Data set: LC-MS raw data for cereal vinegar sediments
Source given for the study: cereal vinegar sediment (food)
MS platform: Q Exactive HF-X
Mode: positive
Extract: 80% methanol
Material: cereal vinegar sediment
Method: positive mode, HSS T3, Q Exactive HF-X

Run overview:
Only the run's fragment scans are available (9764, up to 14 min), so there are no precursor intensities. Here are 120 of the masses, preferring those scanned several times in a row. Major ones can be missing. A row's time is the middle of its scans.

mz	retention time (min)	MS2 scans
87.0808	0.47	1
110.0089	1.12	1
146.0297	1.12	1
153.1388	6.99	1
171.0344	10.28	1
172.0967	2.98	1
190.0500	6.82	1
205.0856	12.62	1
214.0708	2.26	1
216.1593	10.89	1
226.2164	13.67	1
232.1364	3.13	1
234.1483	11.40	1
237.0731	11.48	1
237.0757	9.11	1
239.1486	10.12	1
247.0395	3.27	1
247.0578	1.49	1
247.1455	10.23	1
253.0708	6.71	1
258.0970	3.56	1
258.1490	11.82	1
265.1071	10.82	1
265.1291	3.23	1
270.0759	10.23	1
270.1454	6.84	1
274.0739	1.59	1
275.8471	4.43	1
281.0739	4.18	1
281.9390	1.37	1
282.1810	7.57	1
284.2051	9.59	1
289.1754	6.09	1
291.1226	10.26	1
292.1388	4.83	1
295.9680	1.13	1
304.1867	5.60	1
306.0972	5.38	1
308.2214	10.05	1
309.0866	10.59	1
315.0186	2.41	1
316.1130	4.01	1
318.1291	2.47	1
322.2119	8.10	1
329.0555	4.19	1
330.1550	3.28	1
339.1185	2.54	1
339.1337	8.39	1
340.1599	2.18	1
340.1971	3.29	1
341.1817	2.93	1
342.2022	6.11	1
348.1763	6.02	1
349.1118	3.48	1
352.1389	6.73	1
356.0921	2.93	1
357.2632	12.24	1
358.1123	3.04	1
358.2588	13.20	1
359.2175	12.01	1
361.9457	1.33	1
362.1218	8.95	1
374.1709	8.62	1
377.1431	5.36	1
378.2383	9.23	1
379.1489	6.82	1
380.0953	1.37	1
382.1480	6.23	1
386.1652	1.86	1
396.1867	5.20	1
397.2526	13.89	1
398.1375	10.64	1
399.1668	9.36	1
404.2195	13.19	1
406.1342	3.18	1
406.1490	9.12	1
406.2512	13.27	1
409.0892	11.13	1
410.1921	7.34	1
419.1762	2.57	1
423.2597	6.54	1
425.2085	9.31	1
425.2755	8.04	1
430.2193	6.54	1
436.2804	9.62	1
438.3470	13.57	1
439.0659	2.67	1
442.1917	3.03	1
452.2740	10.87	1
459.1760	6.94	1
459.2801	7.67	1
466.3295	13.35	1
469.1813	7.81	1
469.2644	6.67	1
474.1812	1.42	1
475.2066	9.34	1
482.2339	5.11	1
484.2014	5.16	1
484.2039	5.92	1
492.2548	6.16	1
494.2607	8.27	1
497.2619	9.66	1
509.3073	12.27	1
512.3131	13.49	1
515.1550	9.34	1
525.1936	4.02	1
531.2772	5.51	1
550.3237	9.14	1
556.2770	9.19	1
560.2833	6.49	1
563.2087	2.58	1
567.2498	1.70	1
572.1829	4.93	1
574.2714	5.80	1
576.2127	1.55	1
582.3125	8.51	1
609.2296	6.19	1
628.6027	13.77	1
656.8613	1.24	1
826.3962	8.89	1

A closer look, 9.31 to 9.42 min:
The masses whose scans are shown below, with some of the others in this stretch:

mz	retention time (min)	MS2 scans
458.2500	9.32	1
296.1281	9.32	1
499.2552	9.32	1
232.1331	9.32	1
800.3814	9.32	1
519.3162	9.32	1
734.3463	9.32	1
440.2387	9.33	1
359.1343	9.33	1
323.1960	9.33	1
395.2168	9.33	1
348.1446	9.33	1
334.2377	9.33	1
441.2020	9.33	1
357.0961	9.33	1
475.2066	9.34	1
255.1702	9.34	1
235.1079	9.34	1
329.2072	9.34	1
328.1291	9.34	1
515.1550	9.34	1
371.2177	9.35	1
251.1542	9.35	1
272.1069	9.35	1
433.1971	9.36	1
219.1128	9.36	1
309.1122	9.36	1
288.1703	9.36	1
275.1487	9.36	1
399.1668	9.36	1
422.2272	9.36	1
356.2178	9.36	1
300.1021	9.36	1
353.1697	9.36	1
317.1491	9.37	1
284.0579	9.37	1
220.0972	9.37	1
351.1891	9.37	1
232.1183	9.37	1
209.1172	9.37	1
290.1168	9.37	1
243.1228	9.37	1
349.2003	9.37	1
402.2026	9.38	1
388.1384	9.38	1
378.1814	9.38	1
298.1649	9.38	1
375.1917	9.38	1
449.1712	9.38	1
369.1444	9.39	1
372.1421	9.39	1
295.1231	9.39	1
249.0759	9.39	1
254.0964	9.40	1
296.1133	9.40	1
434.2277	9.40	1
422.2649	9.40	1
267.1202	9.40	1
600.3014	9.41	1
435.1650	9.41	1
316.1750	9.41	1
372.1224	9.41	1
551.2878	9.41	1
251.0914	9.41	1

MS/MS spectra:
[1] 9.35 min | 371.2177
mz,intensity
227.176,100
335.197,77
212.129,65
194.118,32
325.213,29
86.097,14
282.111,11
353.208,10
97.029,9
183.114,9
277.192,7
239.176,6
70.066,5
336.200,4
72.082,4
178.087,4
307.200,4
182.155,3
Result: Composition C18H31N2O6+; not identified further.
Fragment ions:
- 70.066 C4H8N+
- 72.082 C4H10N+
- 86.097 C5H12N+
- 97.029 C5H5O2+
- 183.114 C9H15N2O2+
- 194.118 C11H16NO2+
- 212.129 C11H18NO3+
- 227.176 C12H23N2O2+
- 239.176 C13H23N2O2+
- 277.192 C16H25N2O2+
- 282.111 C14H18O6+•
- 325.213 C17H29N2O4+
- 335.197 C18H27N2O4+
- 353.208 C18H29N2O5+

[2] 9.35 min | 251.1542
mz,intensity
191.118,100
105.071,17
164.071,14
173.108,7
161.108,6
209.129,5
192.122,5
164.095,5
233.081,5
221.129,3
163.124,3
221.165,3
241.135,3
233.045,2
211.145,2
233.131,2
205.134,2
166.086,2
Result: Small ions: 173.108 C11H13N2+, 161.108 C10H13N2+, 105.071 C8H9+. No formula scored well. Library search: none.

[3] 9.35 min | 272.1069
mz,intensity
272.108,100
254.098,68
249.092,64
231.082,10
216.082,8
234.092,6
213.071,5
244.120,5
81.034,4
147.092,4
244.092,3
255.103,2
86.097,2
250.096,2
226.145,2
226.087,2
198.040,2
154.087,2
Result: Mass differences fit H2O to 254.098. Small ions: 147.092 C9H11N2+, 81.034 C5H5O+. No formula scored well. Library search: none.

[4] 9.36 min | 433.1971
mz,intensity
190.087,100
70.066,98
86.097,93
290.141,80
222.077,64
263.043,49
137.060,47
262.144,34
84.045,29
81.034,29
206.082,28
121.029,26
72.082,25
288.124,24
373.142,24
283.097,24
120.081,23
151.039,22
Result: Small ions: 120.081 C8H10N+, 86.097 C5H12N+, 84.045 C4H6NO+, 81.034 C5H5O+, 72.082 C4H10N+, 70.066 C4H8N+. Commonly read as 120.081 (phenylalanine immonium), 86.097 (leucine or isoleucine immonium), 84.045 (glutamate or glutamine fragment), though other structures fit. Tentative formulas, best first: C22H29N2O7+, score 0.37. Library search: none.

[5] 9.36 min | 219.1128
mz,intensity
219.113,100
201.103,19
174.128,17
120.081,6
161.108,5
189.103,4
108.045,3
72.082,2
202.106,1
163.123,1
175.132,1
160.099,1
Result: Ion C12H15N2O2+, likely [M+H]+ of C12H14N2O2; structure open.
Possible structures for C12H14N2O2 [M+H]+ (probability):
- 2-oxo-2-(4-phenylpiperazin-1-yl)acetaldehyde, O=CC(=O)N1CCN(c2ccccc2)CC1: 0.18
- not listed: 0.82
Fragment ions:
- 72.082 C4H10N+
- 108.045 C6H6NO+
- 120.081 C8H10N+
- 161.108 C10H13N2+
- 163.123 C10H15N2+
- 189.103 C11H13N2O+
- 201.103 C12H13N2O+
- 219.113 C12H15N2O2+ precursor

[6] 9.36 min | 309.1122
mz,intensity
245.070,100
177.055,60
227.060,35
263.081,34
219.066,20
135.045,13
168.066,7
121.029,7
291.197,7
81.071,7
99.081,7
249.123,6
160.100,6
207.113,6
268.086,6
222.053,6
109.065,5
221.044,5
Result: Likely calcium adduct ion: CaC13H21N2O4+.

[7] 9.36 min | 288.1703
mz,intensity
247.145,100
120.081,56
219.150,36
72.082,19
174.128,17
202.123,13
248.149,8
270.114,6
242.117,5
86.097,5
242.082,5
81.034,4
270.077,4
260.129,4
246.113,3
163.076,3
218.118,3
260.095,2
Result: Best ion formula, uncertain: C16H22N3O2+.
Fragment ions:
- 72.082 C4H10N+
- 81.034 C5H5O+
- 86.097 C5H12N+
- 120.081 C8H10N+
- 174.128 C12H16N+
- 202.123 C13H16NO+
- 219.150 C13H19N2O+
- 247.145 C14H19N2O2+

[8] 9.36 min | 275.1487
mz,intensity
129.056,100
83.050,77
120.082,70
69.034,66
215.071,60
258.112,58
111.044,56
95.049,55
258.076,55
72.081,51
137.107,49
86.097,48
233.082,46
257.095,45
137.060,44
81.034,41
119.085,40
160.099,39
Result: Small ions: 129.056 C6H9O3+, 120.082 C8H10N+, 95.049 C6H7O+, 86.097 C5H12N+, 83.050 C5H7O+, 81.034 C5H5O+, 72.081 C4H10N+, 69.034 C4H5O+. Commonly read as 120.082 (phenylalanine immonium), 86.097 (leucine or isoleucine immonium), though other structures fit. No formula scored well. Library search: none.

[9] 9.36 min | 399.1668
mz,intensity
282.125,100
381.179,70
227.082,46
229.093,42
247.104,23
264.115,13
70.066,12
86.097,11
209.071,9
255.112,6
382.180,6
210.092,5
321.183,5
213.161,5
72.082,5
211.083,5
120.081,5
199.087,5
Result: Ion C20H23N4O5+, likely [M+H]+ of C20H22N4O5; structure open.
Fragment ions:
- 70.066 C4H8N+
- 72.082 C4H10N+
- 86.097 C5H12N+
- 120.081 C8H10N+
- 199.087 C12H11N2O+
- 209.071 C13H9N2O+
- 210.092 C14H12NO+
- 211.083 C8H11N4O3+
- 227.082 C13H11N2O2+
- 264.115 C16H14N3O+
- 282.125 C16H16N3O2+

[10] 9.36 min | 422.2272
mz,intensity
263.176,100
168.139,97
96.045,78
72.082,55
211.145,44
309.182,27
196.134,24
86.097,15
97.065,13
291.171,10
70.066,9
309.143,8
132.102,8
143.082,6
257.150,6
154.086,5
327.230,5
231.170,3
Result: Small ions: 168.139 C10H18NO+, 143.082 C6H11N2O2+, 132.102 C6H14NO2+, 97.065 C6H9O+, 96.045 C5H6NO+, 86.097 C5H12N+, 72.082 C4H10N+, 70.066 C4H8N+. Commonly read as 86.097 (leucine or isoleucine immonium), though other structures fit. No formula scored well. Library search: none.

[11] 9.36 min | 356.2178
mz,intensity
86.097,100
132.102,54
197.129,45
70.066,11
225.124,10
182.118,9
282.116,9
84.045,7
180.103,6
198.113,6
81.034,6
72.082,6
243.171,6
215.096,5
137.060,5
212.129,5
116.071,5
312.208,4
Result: Composition C17H30N3O5+; not identified further.
Fragment ions:
- 70.066 C4H8N+
- 72.082 C4H10N+
- 81.034 C5H5O+
- 84.045 C4H6NO+
- 86.097 C5H12N+
- 116.071 C5H10NO2+
- 132.102 C6H14NO2+
- 137.060 C8H9O2+
- 180.103 C10H14NO2+
- 182.118 C10H16NO2+
- 197.129 C10H17N2O2+
- 198.113 C10H16NO3+
- 212.129 C11H18NO3+
- 225.124 C11H17N2O3+
- 243.171 C12H23N2O3+

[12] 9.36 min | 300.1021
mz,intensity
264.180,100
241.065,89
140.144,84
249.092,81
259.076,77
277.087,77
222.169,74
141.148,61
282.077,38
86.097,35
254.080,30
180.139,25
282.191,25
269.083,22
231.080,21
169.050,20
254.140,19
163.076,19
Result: Small ions: 86.097 C5H12N+. Commonly read as 86.097 (leucine or isoleucine immonium), though other structures fit. No formula scored well. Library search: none.

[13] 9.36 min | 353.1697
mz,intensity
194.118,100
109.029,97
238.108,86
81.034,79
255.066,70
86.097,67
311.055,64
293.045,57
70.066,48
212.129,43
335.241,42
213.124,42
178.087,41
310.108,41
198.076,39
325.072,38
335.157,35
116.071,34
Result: Tentative formulas, best first: C17H25N2O6+, score 0.64. If right, neutral C17H24N2O6, [M+H]+. If C17H25N2O6+: fragments: 238.108 C12H16NO4+, 213.124 C10H17N2O3+, 212.129 C11H18NO3+, 198.076 C9H12NO4+, 194.118 C11H16NO2+, 178.087 C10H12NO2+, 116.071 C5H10NO2+, 109.029 C6H5O2+, 86.097 C5H12N+, 81.034 C5H5O+, 70.066 C4H8N+. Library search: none.

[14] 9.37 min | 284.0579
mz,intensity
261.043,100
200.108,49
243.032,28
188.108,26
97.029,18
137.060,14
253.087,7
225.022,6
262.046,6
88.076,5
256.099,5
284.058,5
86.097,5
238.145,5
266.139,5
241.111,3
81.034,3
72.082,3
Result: Small ions: 97.029 C5H5O2+, 88.076 C4H10NO+. No formula scored well. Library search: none.

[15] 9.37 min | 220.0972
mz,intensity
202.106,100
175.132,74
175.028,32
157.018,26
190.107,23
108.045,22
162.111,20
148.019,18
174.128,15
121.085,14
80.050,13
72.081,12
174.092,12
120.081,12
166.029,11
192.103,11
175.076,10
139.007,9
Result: Mass differences fit CO to 192.103, CH2O2 to 174.092. Small ions: 120.081 C8H10N+, 108.045 C6H6NO+, 80.050 C5H6N+, 72.081 C4H10N+. No formula scored well. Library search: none.

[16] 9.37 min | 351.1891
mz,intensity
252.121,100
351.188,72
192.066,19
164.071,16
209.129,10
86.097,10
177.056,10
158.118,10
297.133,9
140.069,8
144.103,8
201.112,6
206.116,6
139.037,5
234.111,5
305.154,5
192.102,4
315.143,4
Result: Small ions: 158.118 C8H16NO2+, 144.103 C7H14NO2+, 86.097 C5H12N+. No formula scored well. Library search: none.

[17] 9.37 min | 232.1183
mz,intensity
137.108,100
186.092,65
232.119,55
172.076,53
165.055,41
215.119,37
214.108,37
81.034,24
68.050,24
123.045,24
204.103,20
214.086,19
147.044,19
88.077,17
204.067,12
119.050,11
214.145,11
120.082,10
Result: Best ion formula, uncertain: C10H18NO5+.

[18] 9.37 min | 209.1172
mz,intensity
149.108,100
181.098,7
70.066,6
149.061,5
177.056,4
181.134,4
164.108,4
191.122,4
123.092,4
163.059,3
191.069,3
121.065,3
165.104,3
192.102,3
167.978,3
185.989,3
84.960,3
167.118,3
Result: Best ion formula, uncertain: C12H17O3+. Some main peaks are unassigned, so the spectrum may be mixed.

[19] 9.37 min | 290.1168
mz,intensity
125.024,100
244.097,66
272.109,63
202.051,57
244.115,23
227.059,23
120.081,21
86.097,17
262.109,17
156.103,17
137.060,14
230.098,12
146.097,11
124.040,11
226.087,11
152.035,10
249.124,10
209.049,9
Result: Mass differences fit C2H4O2 to 230.098. Small ions: 156.103 C8H14NO2+, 146.097 C10H12N+, 125.024 C6H5O3+, 124.040 C6H6NO2+, 120.081 C8H10N+, 86.097 C5H12N+. Commonly read as 120.081 (phenylalanine immonium), 86.097 (leucine or isoleucine immonium), though other structures fit. No formula scored well. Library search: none.

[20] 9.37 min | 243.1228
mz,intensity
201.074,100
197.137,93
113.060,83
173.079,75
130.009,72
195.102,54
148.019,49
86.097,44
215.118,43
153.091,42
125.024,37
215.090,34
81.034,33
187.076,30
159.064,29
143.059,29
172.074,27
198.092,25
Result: Small ions: 125.024 C6H5O3+, 113.060 C6H9O2+, 86.097 C5H12N+, 81.034 C5H5O+. Commonly read as 86.097 (leucine or isoleucine immonium), though other structures fit. No formula scored well. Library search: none.

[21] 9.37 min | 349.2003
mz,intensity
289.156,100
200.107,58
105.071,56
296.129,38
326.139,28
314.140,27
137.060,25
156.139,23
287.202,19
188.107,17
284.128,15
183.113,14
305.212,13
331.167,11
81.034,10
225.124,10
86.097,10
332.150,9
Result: Mass differences fit CO2 to 305.212. Small ions: 156.139 C9H18NO+, 105.071 C8H9+, 86.097 C5H12N+, 81.034 C5H5O+. No formula scored well. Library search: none.

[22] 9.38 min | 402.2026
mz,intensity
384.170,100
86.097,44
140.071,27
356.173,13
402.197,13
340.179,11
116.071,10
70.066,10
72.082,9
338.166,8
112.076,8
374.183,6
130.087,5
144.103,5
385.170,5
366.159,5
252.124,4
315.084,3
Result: Best ion formula, uncertain: C21H28N3O5+.
Fragment ions:
- 70.066 C4H8N+
- 72.082 C4H10N+
- 86.097 C5H12N+
- 112.076 C6H10NO+
- 116.071 C5H10NO2+
- 130.087 C6H12NO2+
- 140.071 C7H10NO2+
- 144.103 C7H14NO2+
- 340.179 C20H24N2O3+•
- 384.170 C21H24N2O5+•

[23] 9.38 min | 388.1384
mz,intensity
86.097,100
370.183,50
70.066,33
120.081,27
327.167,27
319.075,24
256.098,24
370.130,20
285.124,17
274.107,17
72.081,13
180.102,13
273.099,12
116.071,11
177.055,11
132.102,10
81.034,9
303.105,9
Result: Best ion formula, uncertain: C20H22NO7+.
Fragment ions:
- 70.066 C4H8N+
- 72.081 C4H10N+
- 81.034 C5H5O+
- 86.097 C5H12N+
- 116.071 C5H10NO2+
- 120.081 C8H10N+
- 132.102 C6H14NO2+
- 177.055 C10H9O3+
- 180.102 C10H14NO2+
- 256.098 C15H14NO3+
- 273.099 C12H17O7+
- 274.107 C12H18O7+•
- 370.130 C20H20NO6+

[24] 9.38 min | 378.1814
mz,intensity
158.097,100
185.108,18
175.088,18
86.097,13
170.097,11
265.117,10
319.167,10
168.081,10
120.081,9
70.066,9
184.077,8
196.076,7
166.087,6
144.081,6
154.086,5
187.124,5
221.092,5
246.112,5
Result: Ion C22H24N3O3+, likely [M+H]+ of C22H23N3O3; structure open.
Fragment ions:
- 70.066 C4H8N+
- 86.097 C5H12N+
- 120.081 C8H10N+
- 144.081 C10H10N+
- 158.097 C11H12N+
- 166.087 C9H12NO2+
- 168.081 C12H10N+
- 170.097 C12H12N+
- 175.088 C10H11N2O+
- 184.077 C12H10NO+
- 185.108 C12H13N2+
- 187.124 C12H15N2+
- 196.076 C13H10NO+

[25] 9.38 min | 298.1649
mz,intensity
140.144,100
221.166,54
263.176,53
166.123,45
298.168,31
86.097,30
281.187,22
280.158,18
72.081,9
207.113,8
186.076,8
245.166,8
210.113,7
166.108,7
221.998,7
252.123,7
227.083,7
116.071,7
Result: Best ion formula, uncertain: C15H24NO5+.
Possible structures for C15H23NO5 [M+H]+ (probability):
- Streptovitacin A, CC1CC(C)(O)CC(C(O)CC2CC(=O)N=C(O)C2)C1=O: 0.17
- CCC(C)C(O)C1=C(C(=O)O)N2C(=O)C(C(C)O)C2C1C: 0.03
- not listed: 0.80
Fragment ions:
- 72.081 C4H10N+
- 86.097 C5H12N+
- 116.071 C5H10NO2+
- 140.144 C9H18N+
- 166.108 C6H16NO4+
- 166.123 C10H16NO+
- 210.113 C11H16NO3+
- 298.168 C15H24NO5+ precursor

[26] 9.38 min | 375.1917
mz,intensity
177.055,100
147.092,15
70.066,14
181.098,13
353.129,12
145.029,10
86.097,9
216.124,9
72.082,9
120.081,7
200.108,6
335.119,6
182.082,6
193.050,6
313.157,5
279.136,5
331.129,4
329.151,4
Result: Small ions: 147.092 C9H11N2+, 120.081 C8H10N+, 86.097 C5H12N+, 70.066 C4H8N+. Tentative formulas, best first: C20H27N2O5+, score 0.19. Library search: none.

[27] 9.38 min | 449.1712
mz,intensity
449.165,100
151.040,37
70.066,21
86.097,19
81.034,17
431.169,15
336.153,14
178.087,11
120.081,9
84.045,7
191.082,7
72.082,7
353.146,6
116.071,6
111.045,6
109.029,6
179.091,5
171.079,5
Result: Small ions: 120.081 C8H10N+, 116.071 C5H10NO2+, 111.045 C6H7O2+, 109.029 C6H5O2+, 86.097 C5H12N+, 84.045 C4H6NO+, 81.034 C5H5O+, 70.066 C4H8N+. Commonly read as 120.081 (phenylalanine immonium), 86.097 (leucine or isoleucine immonium), 84.045 (glutamate or glutamine fragment), though other structures fit. No formula scored well. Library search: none.

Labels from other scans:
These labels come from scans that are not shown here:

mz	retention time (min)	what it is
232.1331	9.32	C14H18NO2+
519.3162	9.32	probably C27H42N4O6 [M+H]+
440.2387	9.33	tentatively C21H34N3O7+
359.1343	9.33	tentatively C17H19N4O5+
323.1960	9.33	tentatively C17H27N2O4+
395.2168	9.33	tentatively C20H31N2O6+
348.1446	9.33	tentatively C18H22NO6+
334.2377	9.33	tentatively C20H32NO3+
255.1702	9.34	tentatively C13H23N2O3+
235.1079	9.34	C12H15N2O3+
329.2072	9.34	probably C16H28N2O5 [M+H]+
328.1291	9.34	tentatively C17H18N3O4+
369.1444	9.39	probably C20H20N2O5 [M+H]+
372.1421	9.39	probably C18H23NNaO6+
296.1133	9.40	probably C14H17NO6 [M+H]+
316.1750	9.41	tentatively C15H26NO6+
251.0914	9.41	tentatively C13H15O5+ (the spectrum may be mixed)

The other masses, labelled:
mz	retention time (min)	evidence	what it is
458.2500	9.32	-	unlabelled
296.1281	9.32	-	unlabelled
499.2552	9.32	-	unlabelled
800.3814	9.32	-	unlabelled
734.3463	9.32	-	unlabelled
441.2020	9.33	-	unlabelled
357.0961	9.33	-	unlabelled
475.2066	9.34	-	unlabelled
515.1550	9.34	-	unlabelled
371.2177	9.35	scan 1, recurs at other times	C18H31N2O6+ (perhaps background, or a peak's tail)
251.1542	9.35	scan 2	unlabelled
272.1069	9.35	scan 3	unlabelled
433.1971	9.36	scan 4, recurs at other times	unlabelled (perhaps background, or a peak's tail)
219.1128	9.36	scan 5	probably C12H14N2O2 [M+H]+
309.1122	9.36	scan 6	probably a calcium adduct ion
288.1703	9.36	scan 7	tentatively C16H22N3O2+
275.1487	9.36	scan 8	unlabelled
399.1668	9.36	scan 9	probably C20H22N4O5 [M+H]+
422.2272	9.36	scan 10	unlabelled
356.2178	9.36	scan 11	C17H30N3O5+
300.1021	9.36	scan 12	unlabelled
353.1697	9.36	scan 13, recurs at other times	unlabelled (perhaps background, or a peak's tail)
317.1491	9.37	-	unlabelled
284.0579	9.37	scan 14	unlabelled
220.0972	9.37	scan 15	unlabelled
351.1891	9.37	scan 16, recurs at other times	unlabelled (perhaps background, or a peak's tail)
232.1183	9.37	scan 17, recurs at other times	tentatively C10H18NO5+ (perhaps background, or a peak's tail)
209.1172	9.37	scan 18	tentatively C12H17O3+ (the spectrum may be mixed)
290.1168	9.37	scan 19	unlabelled
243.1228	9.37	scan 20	unlabelled
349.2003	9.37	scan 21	unlabelled
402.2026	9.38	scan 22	tentatively C21H28N3O5+
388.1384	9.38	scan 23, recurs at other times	tentatively C20H22NO7+ (perhaps background, or a peak's tail)
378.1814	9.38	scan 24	probably C22H23N3O3 [M+H]+
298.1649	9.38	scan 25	tentatively C15H24NO5+
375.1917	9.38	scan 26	unlabelled
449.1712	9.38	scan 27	unlabelled
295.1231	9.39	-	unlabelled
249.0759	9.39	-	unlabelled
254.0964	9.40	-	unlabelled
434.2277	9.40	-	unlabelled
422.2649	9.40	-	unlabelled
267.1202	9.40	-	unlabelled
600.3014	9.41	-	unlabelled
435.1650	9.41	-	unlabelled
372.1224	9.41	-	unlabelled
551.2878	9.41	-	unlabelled